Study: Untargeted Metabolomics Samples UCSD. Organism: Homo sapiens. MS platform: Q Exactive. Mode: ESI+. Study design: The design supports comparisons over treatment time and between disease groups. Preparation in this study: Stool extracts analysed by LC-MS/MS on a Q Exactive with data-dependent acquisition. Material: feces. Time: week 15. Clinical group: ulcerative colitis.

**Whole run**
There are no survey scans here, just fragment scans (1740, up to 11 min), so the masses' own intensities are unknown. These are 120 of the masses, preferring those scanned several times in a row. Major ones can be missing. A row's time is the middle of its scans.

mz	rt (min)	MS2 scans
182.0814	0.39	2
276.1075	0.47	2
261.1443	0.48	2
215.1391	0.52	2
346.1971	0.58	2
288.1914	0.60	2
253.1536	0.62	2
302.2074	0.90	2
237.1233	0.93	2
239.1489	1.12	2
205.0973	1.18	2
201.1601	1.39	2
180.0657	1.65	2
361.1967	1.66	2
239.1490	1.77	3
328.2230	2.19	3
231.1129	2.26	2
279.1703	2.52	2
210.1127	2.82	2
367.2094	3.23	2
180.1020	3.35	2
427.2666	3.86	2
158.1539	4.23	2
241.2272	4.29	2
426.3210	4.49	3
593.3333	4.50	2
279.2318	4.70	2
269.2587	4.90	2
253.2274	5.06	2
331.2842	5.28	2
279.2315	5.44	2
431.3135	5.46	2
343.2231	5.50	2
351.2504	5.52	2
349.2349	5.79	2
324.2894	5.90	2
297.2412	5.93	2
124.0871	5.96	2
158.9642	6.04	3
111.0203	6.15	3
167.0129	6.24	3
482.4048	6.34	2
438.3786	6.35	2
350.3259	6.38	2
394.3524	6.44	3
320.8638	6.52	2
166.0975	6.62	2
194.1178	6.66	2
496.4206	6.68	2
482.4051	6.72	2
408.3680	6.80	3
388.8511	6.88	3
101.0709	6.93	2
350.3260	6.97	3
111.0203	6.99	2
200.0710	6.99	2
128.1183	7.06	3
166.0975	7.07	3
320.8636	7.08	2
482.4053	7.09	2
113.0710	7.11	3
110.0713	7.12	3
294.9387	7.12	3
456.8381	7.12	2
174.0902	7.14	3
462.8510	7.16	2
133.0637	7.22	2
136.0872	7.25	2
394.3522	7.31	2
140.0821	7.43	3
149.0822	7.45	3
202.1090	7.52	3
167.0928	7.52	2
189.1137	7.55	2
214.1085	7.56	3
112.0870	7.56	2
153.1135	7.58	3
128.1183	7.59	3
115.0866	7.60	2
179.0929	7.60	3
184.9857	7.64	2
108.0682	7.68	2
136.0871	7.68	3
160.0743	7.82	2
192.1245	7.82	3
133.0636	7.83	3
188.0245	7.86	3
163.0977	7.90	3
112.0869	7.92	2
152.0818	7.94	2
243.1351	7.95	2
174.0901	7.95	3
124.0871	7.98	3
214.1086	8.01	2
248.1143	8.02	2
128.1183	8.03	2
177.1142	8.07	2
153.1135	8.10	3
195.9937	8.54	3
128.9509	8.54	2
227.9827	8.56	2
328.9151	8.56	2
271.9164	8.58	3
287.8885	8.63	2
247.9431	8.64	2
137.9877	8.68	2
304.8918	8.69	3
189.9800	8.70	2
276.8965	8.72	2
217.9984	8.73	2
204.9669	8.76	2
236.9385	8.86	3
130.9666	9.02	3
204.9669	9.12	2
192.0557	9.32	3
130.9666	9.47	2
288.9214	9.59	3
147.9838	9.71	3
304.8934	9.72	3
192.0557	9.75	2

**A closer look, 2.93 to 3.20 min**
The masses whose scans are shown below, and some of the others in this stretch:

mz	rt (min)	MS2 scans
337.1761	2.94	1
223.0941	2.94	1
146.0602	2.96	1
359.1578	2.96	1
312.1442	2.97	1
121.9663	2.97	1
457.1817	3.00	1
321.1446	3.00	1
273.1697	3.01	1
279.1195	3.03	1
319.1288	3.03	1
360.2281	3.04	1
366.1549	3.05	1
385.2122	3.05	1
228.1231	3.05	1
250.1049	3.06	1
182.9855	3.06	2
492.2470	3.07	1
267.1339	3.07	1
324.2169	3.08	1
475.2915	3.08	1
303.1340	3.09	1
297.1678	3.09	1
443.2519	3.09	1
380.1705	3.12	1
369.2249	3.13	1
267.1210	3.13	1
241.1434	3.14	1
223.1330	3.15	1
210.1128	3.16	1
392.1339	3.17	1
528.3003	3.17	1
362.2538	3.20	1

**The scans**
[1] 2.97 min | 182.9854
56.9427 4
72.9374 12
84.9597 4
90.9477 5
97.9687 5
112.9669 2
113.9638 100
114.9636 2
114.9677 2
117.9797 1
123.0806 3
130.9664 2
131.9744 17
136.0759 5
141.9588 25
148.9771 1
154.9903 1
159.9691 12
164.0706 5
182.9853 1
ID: Reads as inorganic or metal-containing ion. Estimated probability 0.80.

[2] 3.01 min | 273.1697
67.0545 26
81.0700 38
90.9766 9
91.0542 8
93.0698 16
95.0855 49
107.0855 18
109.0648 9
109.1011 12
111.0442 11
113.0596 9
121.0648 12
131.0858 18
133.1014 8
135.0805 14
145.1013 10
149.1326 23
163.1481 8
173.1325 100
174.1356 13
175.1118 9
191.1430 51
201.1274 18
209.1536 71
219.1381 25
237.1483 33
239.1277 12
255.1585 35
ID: C14H25O5+; most likely C14H24O5 as [M+H]+. No structure assigned. Estimated probability 0.97.
Fragment ions: 67.0545: C5H7+; 81.0700: C6H9+; 91.0542: C7H7+; 93.0698: C7H9+; 95.0855: C7H11+; 107.0855: C8H11+; 109.0648: C7H9O+; 109.1011: C8H13+; 111.0442: C6H7O2+; 113.0596: C6H9O2+; 121.0648: C8H9O+; 131.0858: C10H11+; 133.1014: C10H13+; 135.0805: C9H11O+; 145.1013: C11H13+; 149.1326: C11H17+; 163.1481: C12H19+; 173.1325: C13H17+; 175.1118: C12H15O+; 191.1430: C13H19O+; 201.1274: C14H17O+; 209.1536: C13H21O2+; 219.1381: C14H19O2+; 237.1483: C14H21O3+; 239.1277: C13H19O4+; 255.1585: C14H23O4+

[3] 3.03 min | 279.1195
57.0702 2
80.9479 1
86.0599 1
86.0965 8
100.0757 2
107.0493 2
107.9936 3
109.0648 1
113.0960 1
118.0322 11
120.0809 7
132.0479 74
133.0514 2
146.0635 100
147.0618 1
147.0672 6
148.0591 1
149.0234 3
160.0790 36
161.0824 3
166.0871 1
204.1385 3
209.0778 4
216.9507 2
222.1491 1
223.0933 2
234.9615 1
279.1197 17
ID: Small ions: 86.0965 C5H12N+. Tentative formulas, best first: C11H23N2O2S2+, score 0.47.

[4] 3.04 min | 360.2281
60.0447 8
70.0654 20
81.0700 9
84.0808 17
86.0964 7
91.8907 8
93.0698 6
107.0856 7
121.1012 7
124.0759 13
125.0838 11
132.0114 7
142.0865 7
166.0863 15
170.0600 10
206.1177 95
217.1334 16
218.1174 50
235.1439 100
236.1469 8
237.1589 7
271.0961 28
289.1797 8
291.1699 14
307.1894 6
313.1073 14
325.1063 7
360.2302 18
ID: Tentative composition C20H30N3O3+. Another ion of the same compound would help confirm this. Estimated probability 0.54.
Fragment ions: 60.0447: C2H6NO+; 70.0654: C4H8N+; 81.0700: C6H9+; 84.0808: C5H10N+; 86.0964: C5H12N+; 93.0698: C7H9+; 107.0856: C8H11+; 121.1012: C9H13+; 124.0759: C7H10NO+; 142.0865: C7H12NO2+; 166.0863: C9H12NO2+; 170.0600: C11H8NO+; 206.1177: C12H16NO2+; 217.1334: C13H17N2O+; 218.1174: C13H16NO2+; 235.1439: C13H19N2O2+; 289.1797: C18H25O3+; 291.1699: C16H23N2O3+; 360.2302: C20H30N3O3+ precursor

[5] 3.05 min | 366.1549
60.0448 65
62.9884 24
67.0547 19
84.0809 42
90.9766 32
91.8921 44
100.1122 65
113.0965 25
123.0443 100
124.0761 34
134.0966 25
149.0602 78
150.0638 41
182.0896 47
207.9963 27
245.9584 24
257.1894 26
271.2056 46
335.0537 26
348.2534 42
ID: Tentative composition C18H24NO7+. Estimated probability 0.74.
Fragment ions: 60.0448: C2H6NO+; 67.0547: C5H7+; 84.0809: C5H10N+; 100.1122: C6H14N+; 113.0965: C7H13O+; 123.0443: C7H7O2+; 124.0761: C7H10NO+; 134.0966: C9H12N+; 149.0602: C9H9O2+

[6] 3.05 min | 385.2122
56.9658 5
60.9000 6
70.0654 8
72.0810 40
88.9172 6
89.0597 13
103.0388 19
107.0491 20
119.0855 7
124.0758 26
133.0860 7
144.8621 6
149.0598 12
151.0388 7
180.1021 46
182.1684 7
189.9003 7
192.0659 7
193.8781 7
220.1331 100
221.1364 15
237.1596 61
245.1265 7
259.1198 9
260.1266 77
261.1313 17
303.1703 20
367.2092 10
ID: Small ions: 133.0860 C6H13O3+, 124.0758 C7H10NO+, 119.0855 C9H11+, 107.0491 C7H7O+, 103.0388 C4H7O3+, 89.0597 C4H9O2+, 72.0810 C4H10N+, 70.0654 C4H8N+.

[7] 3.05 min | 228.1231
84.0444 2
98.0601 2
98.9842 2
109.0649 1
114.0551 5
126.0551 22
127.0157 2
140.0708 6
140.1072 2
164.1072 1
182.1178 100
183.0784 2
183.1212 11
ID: C11H18NO4+; most likely C11H17NO4 as [M+H]+. No structure assigned. Estimated probability 0.98.
Structure candidates for C11H17NO4 [M+H]+, most likely first: 2-(2,6-dioxopiperidin-1-yl)-4-methylpentanoic acid, CC(C)CC(C(=O)O)N1C(=O)CCCC1=O, p=0.15; 2-(2,6-dioxopiperidin-1-yl)-3-methylpentanoic acid, CCC(C)C(C(=O)O)N1C(=O)CCCC1=O, p=0.14; 2-(2,6-dioxopiperidin-1-yl)hexanoic acid, CCCCC(C(=O)O)N1C(=O)CCCC1=O, p=0.08; none of these, p=0.63
Fragment ions: 114.0551: C5H8NO2+; 126.0551: C6H8NO2+; 140.0708: C7H10NO2+; 182.1178: C10H16NO2+

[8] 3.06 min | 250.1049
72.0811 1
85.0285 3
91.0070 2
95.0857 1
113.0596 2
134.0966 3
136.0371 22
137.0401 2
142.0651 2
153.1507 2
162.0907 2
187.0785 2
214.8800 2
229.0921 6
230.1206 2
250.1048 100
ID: Appears at about the same time as scan 7, and the two masses fit one molecule, C11H17NO4, as [M+H]+ there and [M+Na]+ here. So this ion is probably C11H17NNaO4+.
Fragment ions: 72.0811: C4H10N+; 85.0285: C4H5O2+; 95.0857: C7H11+; 113.0596: C6H9O2+; 134.0966: C9H12N+; 136.0371: C5H7NNaO2+; 142.0651: C10H8N+; 162.0907: C10H12NO+; 250.1048: C11H17NNaO4+ precursor

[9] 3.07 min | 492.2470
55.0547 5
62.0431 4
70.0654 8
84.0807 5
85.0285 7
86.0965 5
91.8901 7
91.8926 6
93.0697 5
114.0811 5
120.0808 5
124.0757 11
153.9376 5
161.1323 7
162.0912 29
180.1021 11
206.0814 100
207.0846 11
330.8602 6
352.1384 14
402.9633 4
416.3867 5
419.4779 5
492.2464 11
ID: Small ions: 161.1323 C12H17+, 124.0757 C7H10NO+, 85.0285 C4H5O2+, 70.0654 C4H8N+.

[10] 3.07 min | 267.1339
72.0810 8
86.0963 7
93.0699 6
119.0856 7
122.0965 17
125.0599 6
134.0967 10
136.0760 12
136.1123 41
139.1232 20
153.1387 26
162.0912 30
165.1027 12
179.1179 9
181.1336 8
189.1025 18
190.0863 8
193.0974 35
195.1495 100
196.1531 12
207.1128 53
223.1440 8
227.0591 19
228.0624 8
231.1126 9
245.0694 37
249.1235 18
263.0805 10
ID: C13H19N2O4+; most likely C13H18N2O4 as [M+H]+. No structure assigned. Estimated probability 0.93.
Structure candidates for C13H18N2O4 [M+H]+, most likely first: CC(=O)NCCCCCn1c(C=O)ccc1C(=O)O (in silico), p=0.13; CC(=O)NCCCCC1=C(C(=O)O)N2C(=O)CC2C1, p=0.04; CC(=O)NCCCCCn1cccc1C(=O)C(=O)O (in silico), p=0.03; none of these, p=0.80
Fragment ions: 72.0810: C4H10N+; 86.0963: C5H12N+; 93.0699: C7H9+; 119.0856: C9H11+; 122.0965: C8H12N+; 125.0599: C7H9O2+; 134.0967: C9H12N+; 136.0760: C8H10NO+; 136.1123: C9H14N+; 139.1232: C8H15N2+; 153.1387: C9H17N2+; 162.0912: C10H12NO+; 165.1027: C9H13N2O+; 179.1179: C10H15N2O+; 181.1336: C10H17N2O+; 189.1025: C11H13N2O+; 190.0863: C11H12NO2+; 193.0974: C10H13N2O2+; 195.1495: C11H19N2O+; 207.1128: C11H15N2O2+; 223.1440: C12H19N2O2+; 231.1126: C13H15N2O2+; 249.1235: C13H17N2O3+

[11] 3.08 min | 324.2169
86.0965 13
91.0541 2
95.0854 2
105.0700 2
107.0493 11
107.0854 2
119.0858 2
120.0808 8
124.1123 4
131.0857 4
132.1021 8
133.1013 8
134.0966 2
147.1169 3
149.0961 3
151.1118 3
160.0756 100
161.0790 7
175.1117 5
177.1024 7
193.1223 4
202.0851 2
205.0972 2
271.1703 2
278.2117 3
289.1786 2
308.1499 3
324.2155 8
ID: [M+H]+ of C18H29NO4; probably JA-L-Ile, CCC=CCC1C(=O)CCC1CC(=O)NC(C(=O)O)C(C)CC or a near isomer. Estimated probability 0.83.
Structure candidates for C18H29NO4 [M+H]+, most likely first: JA-L-Ile, CCC=CCC1C(=O)CCC1CC(=O)NC(C(=O)O)C(C)CC, p=0.42; CCC=CCC1C(=O)CCC1CC(=O)NC(CC(C)C)C(=O)O, p=0.19; none of these, p=0.39
Fragment ions: 86.0965: C5H12N+; 107.0493: C7H7O+; 120.0808: C8H10N+; 124.1123: C8H14N+; 131.0857: C10H11+; 132.1021: C6H14NO2+; 133.1013: C10H13+; 160.0756: C10H10NO+; 175.1117: C12H15O+; 324.2155: C18H30NO4+ precursor

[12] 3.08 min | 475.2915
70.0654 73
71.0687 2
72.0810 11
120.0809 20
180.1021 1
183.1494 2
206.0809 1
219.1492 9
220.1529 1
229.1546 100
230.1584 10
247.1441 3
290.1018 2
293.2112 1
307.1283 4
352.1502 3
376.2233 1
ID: C25H39N4O5+; most likely C25H38N4O5 as [M+H]+. No structure assigned. Estimated probability 1.00. Class: Polypeptides.
Structure candidates for C25H38N4O5 [M+H]+, most likely first: CCC(C)C(NC(=O)C1CCCN1C(=O)C(Cc1ccccc1)NC(=O)C(N)C(C)C)C(=O)O (in silico), p=0.08; CC(C)CC(NC(=O)C1CCCN1C(=O)C(Cc1ccccc1)NC(=O)C(N)C(C)C)C(=O)O (in silico), p=0.07; none of these, p=0.85
Fragment ions: 70.0654: C4H8N+; 72.0810: C4H10N+; 120.0809: C8H10N+; 219.1492: C13H19N2O+; 229.1546: C11H21N2O3+; 307.1283: C15H19N2O5+

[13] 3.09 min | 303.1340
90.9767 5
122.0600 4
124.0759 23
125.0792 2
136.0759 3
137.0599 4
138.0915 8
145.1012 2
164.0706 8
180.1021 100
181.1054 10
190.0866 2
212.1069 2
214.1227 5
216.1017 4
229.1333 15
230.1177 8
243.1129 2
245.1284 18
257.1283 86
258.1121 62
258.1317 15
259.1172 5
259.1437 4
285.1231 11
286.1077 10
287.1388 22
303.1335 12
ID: C16H19N2O4+; most likely C16H18N2O4 as [M+H]+. No structure assigned. Estimated probability 0.79.
Fragment ions: 124.0759: C7H10NO+; 137.0599: C8H9O2+; 138.0915: C8H12NO+; 164.0706: C9H10NO2+; 180.1021: C10H14NO2+; 214.1227: C14H16NO+; 229.1333: C14H17N2O+; 230.1177: C14H16NO2+; 245.1284: C14H17N2O2+; 257.1283: C15H17N2O2+; 258.1121: C15H16NO3+; 285.1231: C16H17N2O3+; 286.1077: C16H16NO4+; 303.1335: C16H19N2O4+ precursor

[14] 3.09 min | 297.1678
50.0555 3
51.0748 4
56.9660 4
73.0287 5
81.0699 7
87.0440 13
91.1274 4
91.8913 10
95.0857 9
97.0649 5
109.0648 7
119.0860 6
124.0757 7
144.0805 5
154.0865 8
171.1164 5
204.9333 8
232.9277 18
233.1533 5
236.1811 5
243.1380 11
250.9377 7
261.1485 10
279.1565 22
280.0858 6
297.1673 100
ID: Tentative composition C14H26NaO5+. The call may need more than this one scan.

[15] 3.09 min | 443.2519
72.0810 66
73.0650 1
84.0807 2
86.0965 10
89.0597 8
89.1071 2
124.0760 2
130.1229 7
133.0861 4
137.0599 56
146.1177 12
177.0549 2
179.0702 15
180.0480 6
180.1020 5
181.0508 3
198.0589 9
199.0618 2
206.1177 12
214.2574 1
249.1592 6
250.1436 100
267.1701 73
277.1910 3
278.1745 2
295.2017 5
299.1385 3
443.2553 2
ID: C25H35N2O5+; most likely C25H34N2O5 as [M+H]+. No structure assigned. Estimated probability 0.80.
Fragment ions: 72.0810: C4H10N+; 86.0965: C5H12N+; 130.1229: C7H16NO+; 137.0599: C8H9O2+; 146.1177: C7H16NO2+; 179.0702: C10H11O3+; 180.1020: C10H14NO2+; 206.1177: C12H16NO2+; 249.1592: C14H21N2O2+; 250.1436: C14H20NO3+; 267.1701: C14H23N2O3+; 295.2017: C16H27N2O3+; 443.2553: C25H35N2O5+ precursor

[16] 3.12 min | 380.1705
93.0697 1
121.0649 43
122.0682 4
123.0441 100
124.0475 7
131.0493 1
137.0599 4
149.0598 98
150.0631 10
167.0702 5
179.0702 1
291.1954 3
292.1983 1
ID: C19H26NO7+; most likely C19H22O7 as [M+NH4]+. No structure assigned. Estimated probability 0.97.
Fragment ions: 121.0649: C8H9O+; 123.0441: C7H7O2+; 137.0599: C8H9O2+; 149.0598: C9H9O2+; 167.0702: C9H11O3+

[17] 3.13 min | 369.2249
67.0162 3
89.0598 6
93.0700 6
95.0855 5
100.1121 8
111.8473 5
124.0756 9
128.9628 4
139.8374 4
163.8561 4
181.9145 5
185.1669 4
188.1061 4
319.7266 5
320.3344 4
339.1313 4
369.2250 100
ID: The ion is C18H34NaO6+. Another ion of the same compound would help confirm this.

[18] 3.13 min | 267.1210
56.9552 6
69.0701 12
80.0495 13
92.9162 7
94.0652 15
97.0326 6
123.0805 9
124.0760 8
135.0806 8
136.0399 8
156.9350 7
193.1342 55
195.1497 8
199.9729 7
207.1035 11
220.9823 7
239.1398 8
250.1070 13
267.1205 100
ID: Tentative composition C12H20NaO5+. Another ion of the same compound would help confirm this.

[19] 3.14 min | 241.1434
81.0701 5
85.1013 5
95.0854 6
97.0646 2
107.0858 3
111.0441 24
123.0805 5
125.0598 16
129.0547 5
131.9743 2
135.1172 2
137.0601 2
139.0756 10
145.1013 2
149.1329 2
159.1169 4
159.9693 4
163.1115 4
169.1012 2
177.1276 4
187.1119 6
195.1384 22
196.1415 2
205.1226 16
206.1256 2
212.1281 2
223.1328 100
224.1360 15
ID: C13H21O4+; most likely C13H20O4 as [M+H]+. No structure assigned. Estimated probability 0.99.
Structure candidates for C13H20O4 [M+H]+, most likely first: 8-(2-hydroxy-3-oxocyclopenten-1-yl)octanoic acid, O=C(O)CCCCCCCC1=C(O)C(=O)CC1, p=0.14; 8-(3-hydroxy-5-oxocyclopenten-1-yl)octanoic acid, O=C(O)CCCCCCCC1=CC(O)CC1=O, p=0.07; O=C(O)CCCCCCCC1=C(O)CCC1=O (in silico), p=0.06; 7-(2-methoxy-5-oxocyclopenten-1-yl)heptanoic acid, COC1=C(CCCCCCC(=O)O)C(=O)CC1, p=0.04; none of these, p=0.69
Fragment ions: 81.0701: C6H9+; 85.1013: C6H13+; 95.0854: C7H11+; 111.0441: C6H7O2+; 123.0805: C8H11O+; 125.0598: C7H9O2+; 129.0547: C6H9O3+; 139.0756: C8H11O2+; 159.1169: C12H15+; 187.1119: C13H15O+; 195.1384: C12H19O2+; 205.1226: C13H17O2+; 223.1328: C13H19O3+

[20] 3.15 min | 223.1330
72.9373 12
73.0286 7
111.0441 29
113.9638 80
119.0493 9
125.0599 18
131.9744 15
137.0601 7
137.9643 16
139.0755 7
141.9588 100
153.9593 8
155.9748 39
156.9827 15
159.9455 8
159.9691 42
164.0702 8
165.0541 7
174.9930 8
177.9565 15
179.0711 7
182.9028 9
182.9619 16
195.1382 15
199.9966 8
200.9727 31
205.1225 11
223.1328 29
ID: The ion is C13H19O3+. Another ion of the same compound would help confirm this. Some main peaks are unassigned, so the spectrum may be mixed.

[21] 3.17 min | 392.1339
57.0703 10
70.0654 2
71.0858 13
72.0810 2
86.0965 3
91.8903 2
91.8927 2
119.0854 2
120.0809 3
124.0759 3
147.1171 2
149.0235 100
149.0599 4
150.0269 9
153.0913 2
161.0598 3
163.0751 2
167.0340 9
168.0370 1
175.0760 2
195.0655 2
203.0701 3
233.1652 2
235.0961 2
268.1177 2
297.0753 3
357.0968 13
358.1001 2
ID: C19H22NO8+; most likely C19H18O8 as [M+NH4]+. No structure assigned. Estimated probability 0.94.
Fragment ions: 57.0703: C4H9+; 71.0858: C5H11+; 149.0235: C8H5O3+; 149.0599: C9H9O2+; 167.0340: C8H7O4+; 357.0968: C19H17O7+

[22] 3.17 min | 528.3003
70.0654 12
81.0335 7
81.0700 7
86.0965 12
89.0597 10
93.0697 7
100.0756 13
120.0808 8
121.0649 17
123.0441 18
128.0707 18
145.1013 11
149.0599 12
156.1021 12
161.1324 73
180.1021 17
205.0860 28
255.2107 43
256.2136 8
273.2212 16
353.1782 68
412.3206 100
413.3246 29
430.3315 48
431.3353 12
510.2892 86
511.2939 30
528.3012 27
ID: Mass differences fit H2O to 510.2892. Small ions: 161.1324 C12H17+, 156.1021 C8H14NO2+, 145.1013 C11H13+, 128.0707 C6H10NO2+, 123.0441 C7H7O2+, 121.0649 C8H9O+, 120.0808 C8H10N+, 100.0756 C5H10NO+, 93.0697 C7H9+, 89.0597 C4H9O2+, 86.0965 C5H12N+, 81.0700 C6H9+, 81.0335 C5H5O+, 70.0654 C4H8N+.

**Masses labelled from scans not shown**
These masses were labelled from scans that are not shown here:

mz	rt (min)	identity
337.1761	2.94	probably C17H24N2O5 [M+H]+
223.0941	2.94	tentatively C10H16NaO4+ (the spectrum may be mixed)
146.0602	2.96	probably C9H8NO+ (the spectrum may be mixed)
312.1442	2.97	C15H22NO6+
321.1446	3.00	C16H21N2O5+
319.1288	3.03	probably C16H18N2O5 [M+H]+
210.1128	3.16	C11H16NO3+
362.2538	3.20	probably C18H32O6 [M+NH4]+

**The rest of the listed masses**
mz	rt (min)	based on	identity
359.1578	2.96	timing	probably [M+Na]+ of the molecule that gives 337.1761 (C17H24N2O5)
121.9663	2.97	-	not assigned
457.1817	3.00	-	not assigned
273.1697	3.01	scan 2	probably C14H24O5 [M+H]+
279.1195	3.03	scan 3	not assigned
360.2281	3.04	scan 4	tentatively C20H30N3O3+
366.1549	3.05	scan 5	tentatively C18H24NO7+
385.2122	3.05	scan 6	not assigned
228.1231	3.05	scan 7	probably C11H17NO4 [M+H]+
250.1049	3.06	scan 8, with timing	probably [M+Na]+ of the molecule that gives 228.1231 (C11H17NO4)
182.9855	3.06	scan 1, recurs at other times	probably an inorganic or metal-containing ion (perhaps background, or a peak's tail)
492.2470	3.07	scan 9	not assigned
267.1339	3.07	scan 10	probably C13H18N2O4 [M+H]+
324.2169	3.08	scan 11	likely JA-L-Ile or an isomer, C18H29NO4 [M+H]+
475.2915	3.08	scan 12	probably C25H38N4O5 [M+H]+
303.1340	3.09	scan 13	probably C16H18N2O4 [M+H]+
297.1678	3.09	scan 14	tentatively C14H26NaO5+
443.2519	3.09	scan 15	probably C25H34N2O5 [M+H]+
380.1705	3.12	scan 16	probably C19H22O7 [M+NH4]+
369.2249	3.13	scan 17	probably C18H34NaO6+
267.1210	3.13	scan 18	tentatively C12H20NaO5+
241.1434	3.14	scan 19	probably C13H20O4 [M+H]+
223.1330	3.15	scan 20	probably C13H19O3+ (the spectrum may be mixed)
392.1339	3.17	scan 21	probably C19H18O8 [M+NH4]+
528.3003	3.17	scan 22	not assigned

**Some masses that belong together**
- At 2.94 min, 2 masses probably come from one molecule, C17H24N2O5: 337.1761 [M+H]+ and 359.1578 [M+Na]+.
- At 3.05 min, 2 masses probably come from one molecule, C11H17NO4: 228.1231 [M+H]+ and 250.1049 [M+Na]+.